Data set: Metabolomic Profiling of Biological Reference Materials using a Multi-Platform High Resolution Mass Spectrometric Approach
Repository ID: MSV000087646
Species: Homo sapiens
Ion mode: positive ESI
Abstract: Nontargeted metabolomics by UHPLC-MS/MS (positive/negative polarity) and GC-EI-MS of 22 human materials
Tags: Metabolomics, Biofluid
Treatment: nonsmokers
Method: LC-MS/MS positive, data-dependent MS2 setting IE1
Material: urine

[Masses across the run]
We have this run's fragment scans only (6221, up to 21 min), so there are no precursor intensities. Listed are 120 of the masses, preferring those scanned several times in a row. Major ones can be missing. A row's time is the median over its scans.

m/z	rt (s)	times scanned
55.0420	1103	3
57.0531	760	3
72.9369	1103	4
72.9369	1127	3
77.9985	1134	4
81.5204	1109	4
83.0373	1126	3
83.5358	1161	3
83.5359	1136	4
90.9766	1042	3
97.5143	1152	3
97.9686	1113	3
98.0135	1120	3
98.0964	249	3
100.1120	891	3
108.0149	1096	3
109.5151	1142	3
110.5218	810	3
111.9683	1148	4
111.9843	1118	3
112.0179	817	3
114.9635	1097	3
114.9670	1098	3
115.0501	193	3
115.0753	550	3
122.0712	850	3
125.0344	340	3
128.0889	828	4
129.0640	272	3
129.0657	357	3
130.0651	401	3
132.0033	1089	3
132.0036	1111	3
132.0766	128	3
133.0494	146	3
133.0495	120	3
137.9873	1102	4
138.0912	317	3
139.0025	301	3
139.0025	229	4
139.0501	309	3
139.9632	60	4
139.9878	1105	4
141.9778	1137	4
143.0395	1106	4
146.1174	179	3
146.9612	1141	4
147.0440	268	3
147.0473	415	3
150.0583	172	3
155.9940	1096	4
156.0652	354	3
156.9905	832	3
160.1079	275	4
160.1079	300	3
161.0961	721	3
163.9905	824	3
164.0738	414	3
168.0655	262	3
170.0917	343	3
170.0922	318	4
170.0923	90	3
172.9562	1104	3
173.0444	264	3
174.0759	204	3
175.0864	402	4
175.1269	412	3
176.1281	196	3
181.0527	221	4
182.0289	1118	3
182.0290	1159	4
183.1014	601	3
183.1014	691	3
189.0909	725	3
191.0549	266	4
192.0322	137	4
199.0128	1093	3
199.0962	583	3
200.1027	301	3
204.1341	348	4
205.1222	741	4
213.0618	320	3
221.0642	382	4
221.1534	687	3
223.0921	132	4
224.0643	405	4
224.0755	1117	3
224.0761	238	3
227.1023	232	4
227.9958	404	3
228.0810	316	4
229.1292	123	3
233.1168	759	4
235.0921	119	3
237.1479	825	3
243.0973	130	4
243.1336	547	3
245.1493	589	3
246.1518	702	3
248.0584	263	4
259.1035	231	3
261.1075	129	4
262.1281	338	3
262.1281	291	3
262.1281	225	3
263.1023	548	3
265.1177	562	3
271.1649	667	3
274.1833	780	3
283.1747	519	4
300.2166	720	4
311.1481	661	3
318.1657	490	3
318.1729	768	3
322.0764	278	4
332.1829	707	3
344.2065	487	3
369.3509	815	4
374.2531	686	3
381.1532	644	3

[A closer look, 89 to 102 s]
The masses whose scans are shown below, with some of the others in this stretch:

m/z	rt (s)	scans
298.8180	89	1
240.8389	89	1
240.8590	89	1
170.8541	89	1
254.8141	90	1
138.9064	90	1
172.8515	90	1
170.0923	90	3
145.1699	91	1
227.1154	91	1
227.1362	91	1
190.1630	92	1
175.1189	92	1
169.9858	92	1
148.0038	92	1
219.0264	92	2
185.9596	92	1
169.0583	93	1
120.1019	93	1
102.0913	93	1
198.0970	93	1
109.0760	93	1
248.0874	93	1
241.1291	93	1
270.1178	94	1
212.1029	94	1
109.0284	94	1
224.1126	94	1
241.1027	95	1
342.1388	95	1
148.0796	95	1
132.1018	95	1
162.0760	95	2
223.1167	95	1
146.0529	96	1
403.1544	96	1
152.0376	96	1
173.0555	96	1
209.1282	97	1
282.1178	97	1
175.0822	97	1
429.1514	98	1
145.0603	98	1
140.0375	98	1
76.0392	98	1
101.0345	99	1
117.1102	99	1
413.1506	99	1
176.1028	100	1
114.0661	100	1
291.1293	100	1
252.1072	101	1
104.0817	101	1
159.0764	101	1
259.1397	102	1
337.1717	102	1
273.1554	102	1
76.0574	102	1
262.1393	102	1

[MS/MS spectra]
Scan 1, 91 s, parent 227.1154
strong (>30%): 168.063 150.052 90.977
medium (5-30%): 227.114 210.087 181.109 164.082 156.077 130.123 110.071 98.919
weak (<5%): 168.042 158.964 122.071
Tentative composition C9H20KN2O2+. Another ion of the same compound would help confirm this. Some main peaks are unassigned, so the spectrum may be mixed.

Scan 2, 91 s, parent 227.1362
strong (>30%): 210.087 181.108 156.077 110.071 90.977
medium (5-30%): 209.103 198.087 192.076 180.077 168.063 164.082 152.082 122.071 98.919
Composition C9H20N2NaO3+; not identified further. Another ion of the same compound would help confirm this.

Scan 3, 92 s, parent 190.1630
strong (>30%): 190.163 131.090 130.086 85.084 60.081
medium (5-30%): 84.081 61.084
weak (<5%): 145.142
Composition C9H21N2O2+; not identified further. What was isolated is the M+1 isotope of that ion.

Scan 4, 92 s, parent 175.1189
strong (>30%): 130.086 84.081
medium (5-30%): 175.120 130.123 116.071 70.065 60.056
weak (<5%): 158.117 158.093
Composition C6H15N4O2+; not identified further.

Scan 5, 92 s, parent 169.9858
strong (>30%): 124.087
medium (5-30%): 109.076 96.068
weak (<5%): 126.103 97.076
Not annotated.

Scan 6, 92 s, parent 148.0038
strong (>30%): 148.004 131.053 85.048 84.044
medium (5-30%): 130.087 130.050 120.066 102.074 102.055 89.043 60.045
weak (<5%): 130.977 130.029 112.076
Composition C2H7NNaO3S+; not identified further. Some main peaks are unassigned, so the spectrum may be mixed.

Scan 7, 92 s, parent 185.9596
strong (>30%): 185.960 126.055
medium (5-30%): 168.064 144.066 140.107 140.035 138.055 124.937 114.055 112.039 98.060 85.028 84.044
Tentative composition C2H6KNNaO3S+. Another ion of the same compound would help confirm this.

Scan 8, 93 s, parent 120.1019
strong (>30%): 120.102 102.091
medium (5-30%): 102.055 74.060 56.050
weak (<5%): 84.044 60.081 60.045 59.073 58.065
Composition C5H14NO2+; not identified further.
Peaks:
- 56.050: C3H6N+
- 74.060: C3H8NO+ (C2H6O lost)
- 102.091: C5H12NO+ (H2O lost)
- 120.102: precursor

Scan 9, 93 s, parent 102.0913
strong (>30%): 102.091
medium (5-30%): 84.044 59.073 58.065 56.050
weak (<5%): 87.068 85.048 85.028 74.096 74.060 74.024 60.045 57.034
Composition C5H12NO+; not identified further.
Peaks:
- 56.050: C3H6N+ (C2H6O lost)
- 58.065: C3H8N+ (C2H4O lost)
- 60.045: C2H6NO+ (C3H6 lost)
- 74.060: C3H8NO+ (C2H4 lost)
- 102.091: precursor

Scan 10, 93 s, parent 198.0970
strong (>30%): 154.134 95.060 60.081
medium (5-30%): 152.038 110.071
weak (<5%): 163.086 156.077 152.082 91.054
Tentative composition C6H16NO6+. Another ion of the same compound would help confirm this. Some main peaks are unassigned, so the spectrum may be mixed.

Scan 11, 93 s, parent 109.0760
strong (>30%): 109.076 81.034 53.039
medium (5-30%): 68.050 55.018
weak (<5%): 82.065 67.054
Composition C6H9N2+; not identified further. May be an in-source fragment.

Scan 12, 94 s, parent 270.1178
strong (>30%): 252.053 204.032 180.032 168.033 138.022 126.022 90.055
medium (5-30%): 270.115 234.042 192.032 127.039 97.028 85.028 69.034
Losses from the precursor: C6H12O6 to 90.055. Low-mass fragments fit 97.028 C5H5O2+, 90.055 C3H8NO2+, 69.034 C4H5O+.

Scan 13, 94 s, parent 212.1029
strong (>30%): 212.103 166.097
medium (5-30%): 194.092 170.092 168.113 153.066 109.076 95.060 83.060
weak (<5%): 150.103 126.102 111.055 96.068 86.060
Composition C9H14N3O3+; not identified further. Class: Carboxylic acids and derivatives.
Peaks:
- 83.060: C4H7N2+ (C5H7NO3 lost)
- 86.060: C4H8NO+ (C5H6N2O2 lost)
- 95.060: C5H7N2+ (C4H7NO3 lost)
- 109.076: C6H9N2+ (C3H5NO3 lost)
- 111.055: C5H7N2O+ (C4H7NO2 lost)
- 126.102: C6H12N3+ (C3H2O3 lost)
- 153.066: C7H9N2O2+ (C2H5NO lost)
- 166.097: C8H12N3O+ (CH2O2 lost)
- 168.113: C8H14N3O+ (CO2 lost)
- 170.092: C7H12N3O2+ (C2H2O lost)
- 194.092: C9H12N3O2+ (H2O lost)
- 212.103: precursor

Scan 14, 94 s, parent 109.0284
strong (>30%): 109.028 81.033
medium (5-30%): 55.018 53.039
Composition C6H5O2+; not identified further.
Peaks:
- 53.039: C4H5+ (C2O2 lost)
- 55.018: C3H3O+ (C3H2O lost)
- 81.033: C5H5O+ (CO lost)
- 109.028: precursor
Ranked candidates:
- 1,4-benzoquinone, O=C1C=CC(=O)C=C1 as [M+H]+ 0.27
- 5-Hydroxymethyl-2-furancarboxaldehyde, O=Cc1ccc(CO)o1 as [M+H-H2O]+ 0.10
- 1,2-Benzoquinone, O=C1C=CC=CC1=O as [M+H]+ 0.06
- none of these 0.57

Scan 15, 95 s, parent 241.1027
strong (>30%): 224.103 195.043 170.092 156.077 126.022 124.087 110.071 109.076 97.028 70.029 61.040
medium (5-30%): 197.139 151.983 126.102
Tentative composition C7H17N2O7+. Another ion of the same compound would help confirm this.

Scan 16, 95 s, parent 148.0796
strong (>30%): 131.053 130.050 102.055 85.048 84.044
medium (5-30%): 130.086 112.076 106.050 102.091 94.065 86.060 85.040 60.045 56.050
[M+H]+ of C5H10N2O3, probably Glutamine, NC(=O)CCC(N)C(=O)O. Class: Carboxylic acids and derivatives. What was isolated is the M+1 isotope of that ion.

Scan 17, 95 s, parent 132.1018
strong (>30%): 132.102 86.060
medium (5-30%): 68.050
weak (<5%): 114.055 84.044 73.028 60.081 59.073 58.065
Composition C6H14NO2+; not identified further.
Peaks:
- 58.065: C3H8N+ (C3H6O2 lost)
- 60.081: C3H10N+ (C3H4O2 lost)
- 68.050: C4H6N+
- 84.044: C4H6NO+
- 86.060: C4H8NO+ (C2H6O lost)
- 132.102: precursor
Ranked candidates:
- (3-hydroxy-2-oxopropyl)-trimethylazanium, C[N+](C)(C)CC(=O)CO as [M]+ 0.18
- Beta-alanine betaine, C[N+](C)(C)CCC(=O)[O-] as [M]+ 0.03
- none of these 0.79

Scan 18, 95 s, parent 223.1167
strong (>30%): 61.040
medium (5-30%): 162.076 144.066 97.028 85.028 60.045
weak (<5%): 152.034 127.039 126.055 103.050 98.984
Reads as siloxane background ion. A better scan would help confirm this.

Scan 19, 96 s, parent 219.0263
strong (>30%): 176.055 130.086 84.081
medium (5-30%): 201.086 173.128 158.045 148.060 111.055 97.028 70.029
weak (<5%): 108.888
Low-mass fragments fit 111.055 C5H7N2O+, 97.028 C5H5O2+, 70.029 C3H4NO+.

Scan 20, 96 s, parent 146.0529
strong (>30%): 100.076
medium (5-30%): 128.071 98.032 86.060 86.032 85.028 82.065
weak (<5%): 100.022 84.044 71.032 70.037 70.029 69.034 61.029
Tentative composition C6H9O4+. What was isolated is the M+1 isotope of that ion.

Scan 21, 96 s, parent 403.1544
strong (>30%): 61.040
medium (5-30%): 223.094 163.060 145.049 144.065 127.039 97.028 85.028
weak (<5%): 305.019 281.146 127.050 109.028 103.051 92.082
Low-mass fragments fit 163.060 C6H11O5+, 144.065 C6H10NO3+, 127.039 C6H7O3+, 97.028 C5H5O2+, 85.028 C4H5O2+.

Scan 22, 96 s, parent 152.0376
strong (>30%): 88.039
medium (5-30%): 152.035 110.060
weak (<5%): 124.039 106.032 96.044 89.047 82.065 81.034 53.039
[M+H]+ of C4H9NO3S, probably S-Methyl-cysteine sulfoxide, C[S+]([O-])CC(N)C(=O)O. Class: Carboxylic acids and derivatives.
Peaks:
- 88.039: C3H6NO2+ (CH4OS lost)
- 106.032: C3H8NOS+ (CH2O2 lost)
Ranked candidates for C4H9NO3S [M+H]+:
- S-Methyl-cysteine sulfoxide, C[S+]([O-])CC(N)C(=O)O 0.78
- none of these 0.22

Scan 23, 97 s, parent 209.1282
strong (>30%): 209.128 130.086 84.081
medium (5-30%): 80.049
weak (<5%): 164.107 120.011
[M]+ of C11H17N2O2; best candidate, uncertain: 2-amino-6-pyridin-1-ium-1-ylhexanoic acid, NC(CCCC[n+]1ccccc1)C(=O)O. Class: Carboxylic acids and derivatives.
Peaks:
- 80.049: C5H6N+ (C6H11NO2 lost)
- 84.081: C5H10N+ (C6H7NO2 lost)
- 130.086: C6H12NO2+ (C5H5N lost)
- 209.128: precursor
Ranked candidates for C11H17N2O2 [M]+:
- 2-amino-6-pyridin-1-ium-1-ylhexanoic acid, NC(CCCC[n+]1ccccc1)C(=O)O 0.53
- none of these 0.47

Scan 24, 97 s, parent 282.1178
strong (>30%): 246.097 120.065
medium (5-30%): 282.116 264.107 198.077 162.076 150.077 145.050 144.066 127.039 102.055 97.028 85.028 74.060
Ion C10H20NO8+, likely [M+H]+ of C10H19NO8; structure open.
Peaks:
- 74.060: C3H8NO+
- 85.028: C4H5O2+ (C6H15NO6 lost)
- 97.028: C5H5O2+
- 102.055: C4H8NO2+ (C6H12O6 lost)
- 120.065: C4H10NO3+ (C6H10O5 lost)
- 127.039: C6H7O3+
- 144.066: C6H10NO3+ (C4H10O5 lost)
- 145.050: C6H9O4+ (C4H11NO4 lost)
- 162.076: C6H12NO4+ (C4H8O4 lost)
- 198.077: C9H12NO4+
- 246.097: C10H16NO6+ (2 H2O lost)
- 282.116: precursor
Ranked candidates for C10H19NO8 [M+H]+:
- CC(O)C(NC1(CO)OC(CO)C(O)C1O)C(=O)O 0.18
- CC(O)C(NC1OC(CO)C(O)C(O)C1O)C(=O)O 0.15
- CC(OCC1OC(O)C(O)C(O)C1O)C(N)C(=O)O 0.06
- O-(alpha-mannosyl)-threonine, CC(OC1OC(CO)C(O)C(O)C1O)C(N)C(=O)O 0.05
- none of these 0.56

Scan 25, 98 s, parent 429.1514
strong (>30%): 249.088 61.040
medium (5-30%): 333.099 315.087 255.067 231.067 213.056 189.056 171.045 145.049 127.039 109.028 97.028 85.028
Losses from the precursor: C6H12O6 to 249.088. Low-mass fragments fit 145.049 C6H9O4+, 127.039 C6H7O3+, 109.028 C6H5O2+, 97.028 C5H5O2+, 85.028 C4H5O2+.

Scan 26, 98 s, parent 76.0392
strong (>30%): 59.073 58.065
Composition C2H6NO2+; not identified further. Some main peaks are unassigned, so the spectrum may be mixed.

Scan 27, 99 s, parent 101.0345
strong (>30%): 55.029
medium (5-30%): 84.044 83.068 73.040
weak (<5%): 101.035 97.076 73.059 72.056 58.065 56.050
Ion C3H5N2O2+, likely [M+H]+ of C3H4N2O2; structure open.
Peaks:
- 55.029: C2H3N2+ (CH2O2 lost)
- 73.040: C2H5N2O+ (CO lost)
- 101.035: precursor

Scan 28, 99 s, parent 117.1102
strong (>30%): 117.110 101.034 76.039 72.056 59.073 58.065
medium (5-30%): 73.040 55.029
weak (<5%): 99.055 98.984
Tentative composition C6H14NO+. What was isolated is the M+1 isotope of that ion.

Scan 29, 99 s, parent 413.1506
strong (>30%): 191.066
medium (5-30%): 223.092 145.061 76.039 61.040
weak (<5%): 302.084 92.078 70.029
Low-mass fragments fit 145.061 C5H9N2O3+, 76.039 C2H6NO2+.

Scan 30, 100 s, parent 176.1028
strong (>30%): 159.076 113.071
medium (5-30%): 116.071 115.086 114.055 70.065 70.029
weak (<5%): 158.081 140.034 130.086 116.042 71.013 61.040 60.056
Citrulline, C6H13N3O3, [M+H]+, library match (level 2). SMILES C(N)(CCCNC(N)=O)C(=O)O. Compound class: Organic acids and derivatives / Carboxylic acids and derivatives.
Peaks:
- 70.065: C4H8N+ (C2H6N2O3 lost)
- 113.071: C5H9N2O+ (CH5NO2 lost)
- 114.055: C5H8NO2+ (CH6N2O lost)
- 115.086: C5H11N2O+ (CH3NO2 lost)
- 116.071: C5H10NO2+ from *CCCC(N)C(=O)O
- 159.076: C6H11N2O3+ (NH3 lost)

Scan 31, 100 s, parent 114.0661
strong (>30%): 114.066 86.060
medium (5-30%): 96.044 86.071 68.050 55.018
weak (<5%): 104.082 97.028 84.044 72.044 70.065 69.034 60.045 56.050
Ion C4H8N3O+, likely [M+H]+ of C4H7N3O; structure open.

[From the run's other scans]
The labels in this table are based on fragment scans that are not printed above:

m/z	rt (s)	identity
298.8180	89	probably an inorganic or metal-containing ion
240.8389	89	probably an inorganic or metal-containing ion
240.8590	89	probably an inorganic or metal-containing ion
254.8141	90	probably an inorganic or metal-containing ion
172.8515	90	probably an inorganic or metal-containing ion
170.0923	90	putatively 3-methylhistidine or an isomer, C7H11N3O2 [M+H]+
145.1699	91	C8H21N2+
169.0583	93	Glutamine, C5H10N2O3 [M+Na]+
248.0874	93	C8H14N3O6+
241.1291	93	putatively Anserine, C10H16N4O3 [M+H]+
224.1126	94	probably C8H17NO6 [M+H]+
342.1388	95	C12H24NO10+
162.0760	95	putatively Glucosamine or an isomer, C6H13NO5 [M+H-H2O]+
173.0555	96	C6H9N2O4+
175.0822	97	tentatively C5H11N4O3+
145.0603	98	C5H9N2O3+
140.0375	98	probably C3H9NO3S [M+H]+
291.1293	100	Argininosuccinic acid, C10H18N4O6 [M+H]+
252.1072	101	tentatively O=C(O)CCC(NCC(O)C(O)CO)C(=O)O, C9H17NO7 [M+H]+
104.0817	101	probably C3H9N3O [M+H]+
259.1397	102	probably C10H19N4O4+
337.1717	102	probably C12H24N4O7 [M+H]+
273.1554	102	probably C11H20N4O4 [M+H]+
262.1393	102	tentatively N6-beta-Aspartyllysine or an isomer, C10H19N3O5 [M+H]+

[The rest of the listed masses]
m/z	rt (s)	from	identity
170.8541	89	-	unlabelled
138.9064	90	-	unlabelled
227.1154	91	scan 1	tentatively C9H20KN2O2+ (the spectrum may be mixed)
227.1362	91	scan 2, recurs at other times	probably C9H20N2NaO3+ (perhaps background, or a peak's tail)
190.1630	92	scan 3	perhaps an isotope peak of C9H21N2O2+
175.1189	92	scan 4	probably C6H15N4O2+
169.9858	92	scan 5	unlabelled
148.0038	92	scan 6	probably C2H7NNaO3S+ (the spectrum may be mixed)
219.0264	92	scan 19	unlabelled
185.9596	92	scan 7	tentatively C2H6KNNaO3S+
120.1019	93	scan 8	C5H14NO2+
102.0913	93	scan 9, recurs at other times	C5H12NO+ (perhaps background, or a peak's tail)
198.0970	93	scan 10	tentatively C6H16NO6+ (the spectrum may be mixed)
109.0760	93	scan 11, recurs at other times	probably C6H9N2+ (perhaps background, or a peak's tail)
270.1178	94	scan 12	unlabelled
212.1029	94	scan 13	C9H14N3O3+
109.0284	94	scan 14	C6H5O2+
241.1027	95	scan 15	tentatively C7H17N2O7+
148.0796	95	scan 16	perhaps an isotope peak of C5H11N2O3+
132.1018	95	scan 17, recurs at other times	C6H14NO2+ (perhaps background, or a peak's tail)
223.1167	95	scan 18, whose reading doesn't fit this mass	unlabelled
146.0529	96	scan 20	perhaps an isotope peak of C6H9O4+
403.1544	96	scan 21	unlabelled
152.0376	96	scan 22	likely S-Methyl-cysteine sulfoxide, C4H9NO3S [M+H]+
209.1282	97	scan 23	tentatively 2-amino-6-pyridin-1-ium-1-ylhexanoic acid, C11H17N2O2 [M]+
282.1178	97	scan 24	probably C10H19NO8 [M+H]+
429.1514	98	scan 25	unlabelled
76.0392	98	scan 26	probably C2H6NO2+ (the spectrum may be mixed)
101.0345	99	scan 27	probably C3H4N2O2 [M+H]+
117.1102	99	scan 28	perhaps an isotope peak of C6H14NO+
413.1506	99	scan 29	unlabelled
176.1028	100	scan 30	putatively Citrulline, C6H13N3O3 [M+H]+
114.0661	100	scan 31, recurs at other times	probably C4H7N3O [M+H]+ (perhaps background, or a peak's tail)
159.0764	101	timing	probably [M+H-NH3]+ of the molecule that gives 176.1028 (putatively Citrulline)
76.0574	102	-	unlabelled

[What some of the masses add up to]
- At 100 s, 2 masses probably come from one molecule, putatively Citrulline (C6H13N3O3): 176.1028 [M+H]+ and 159.0764 [M+H-NH3]+.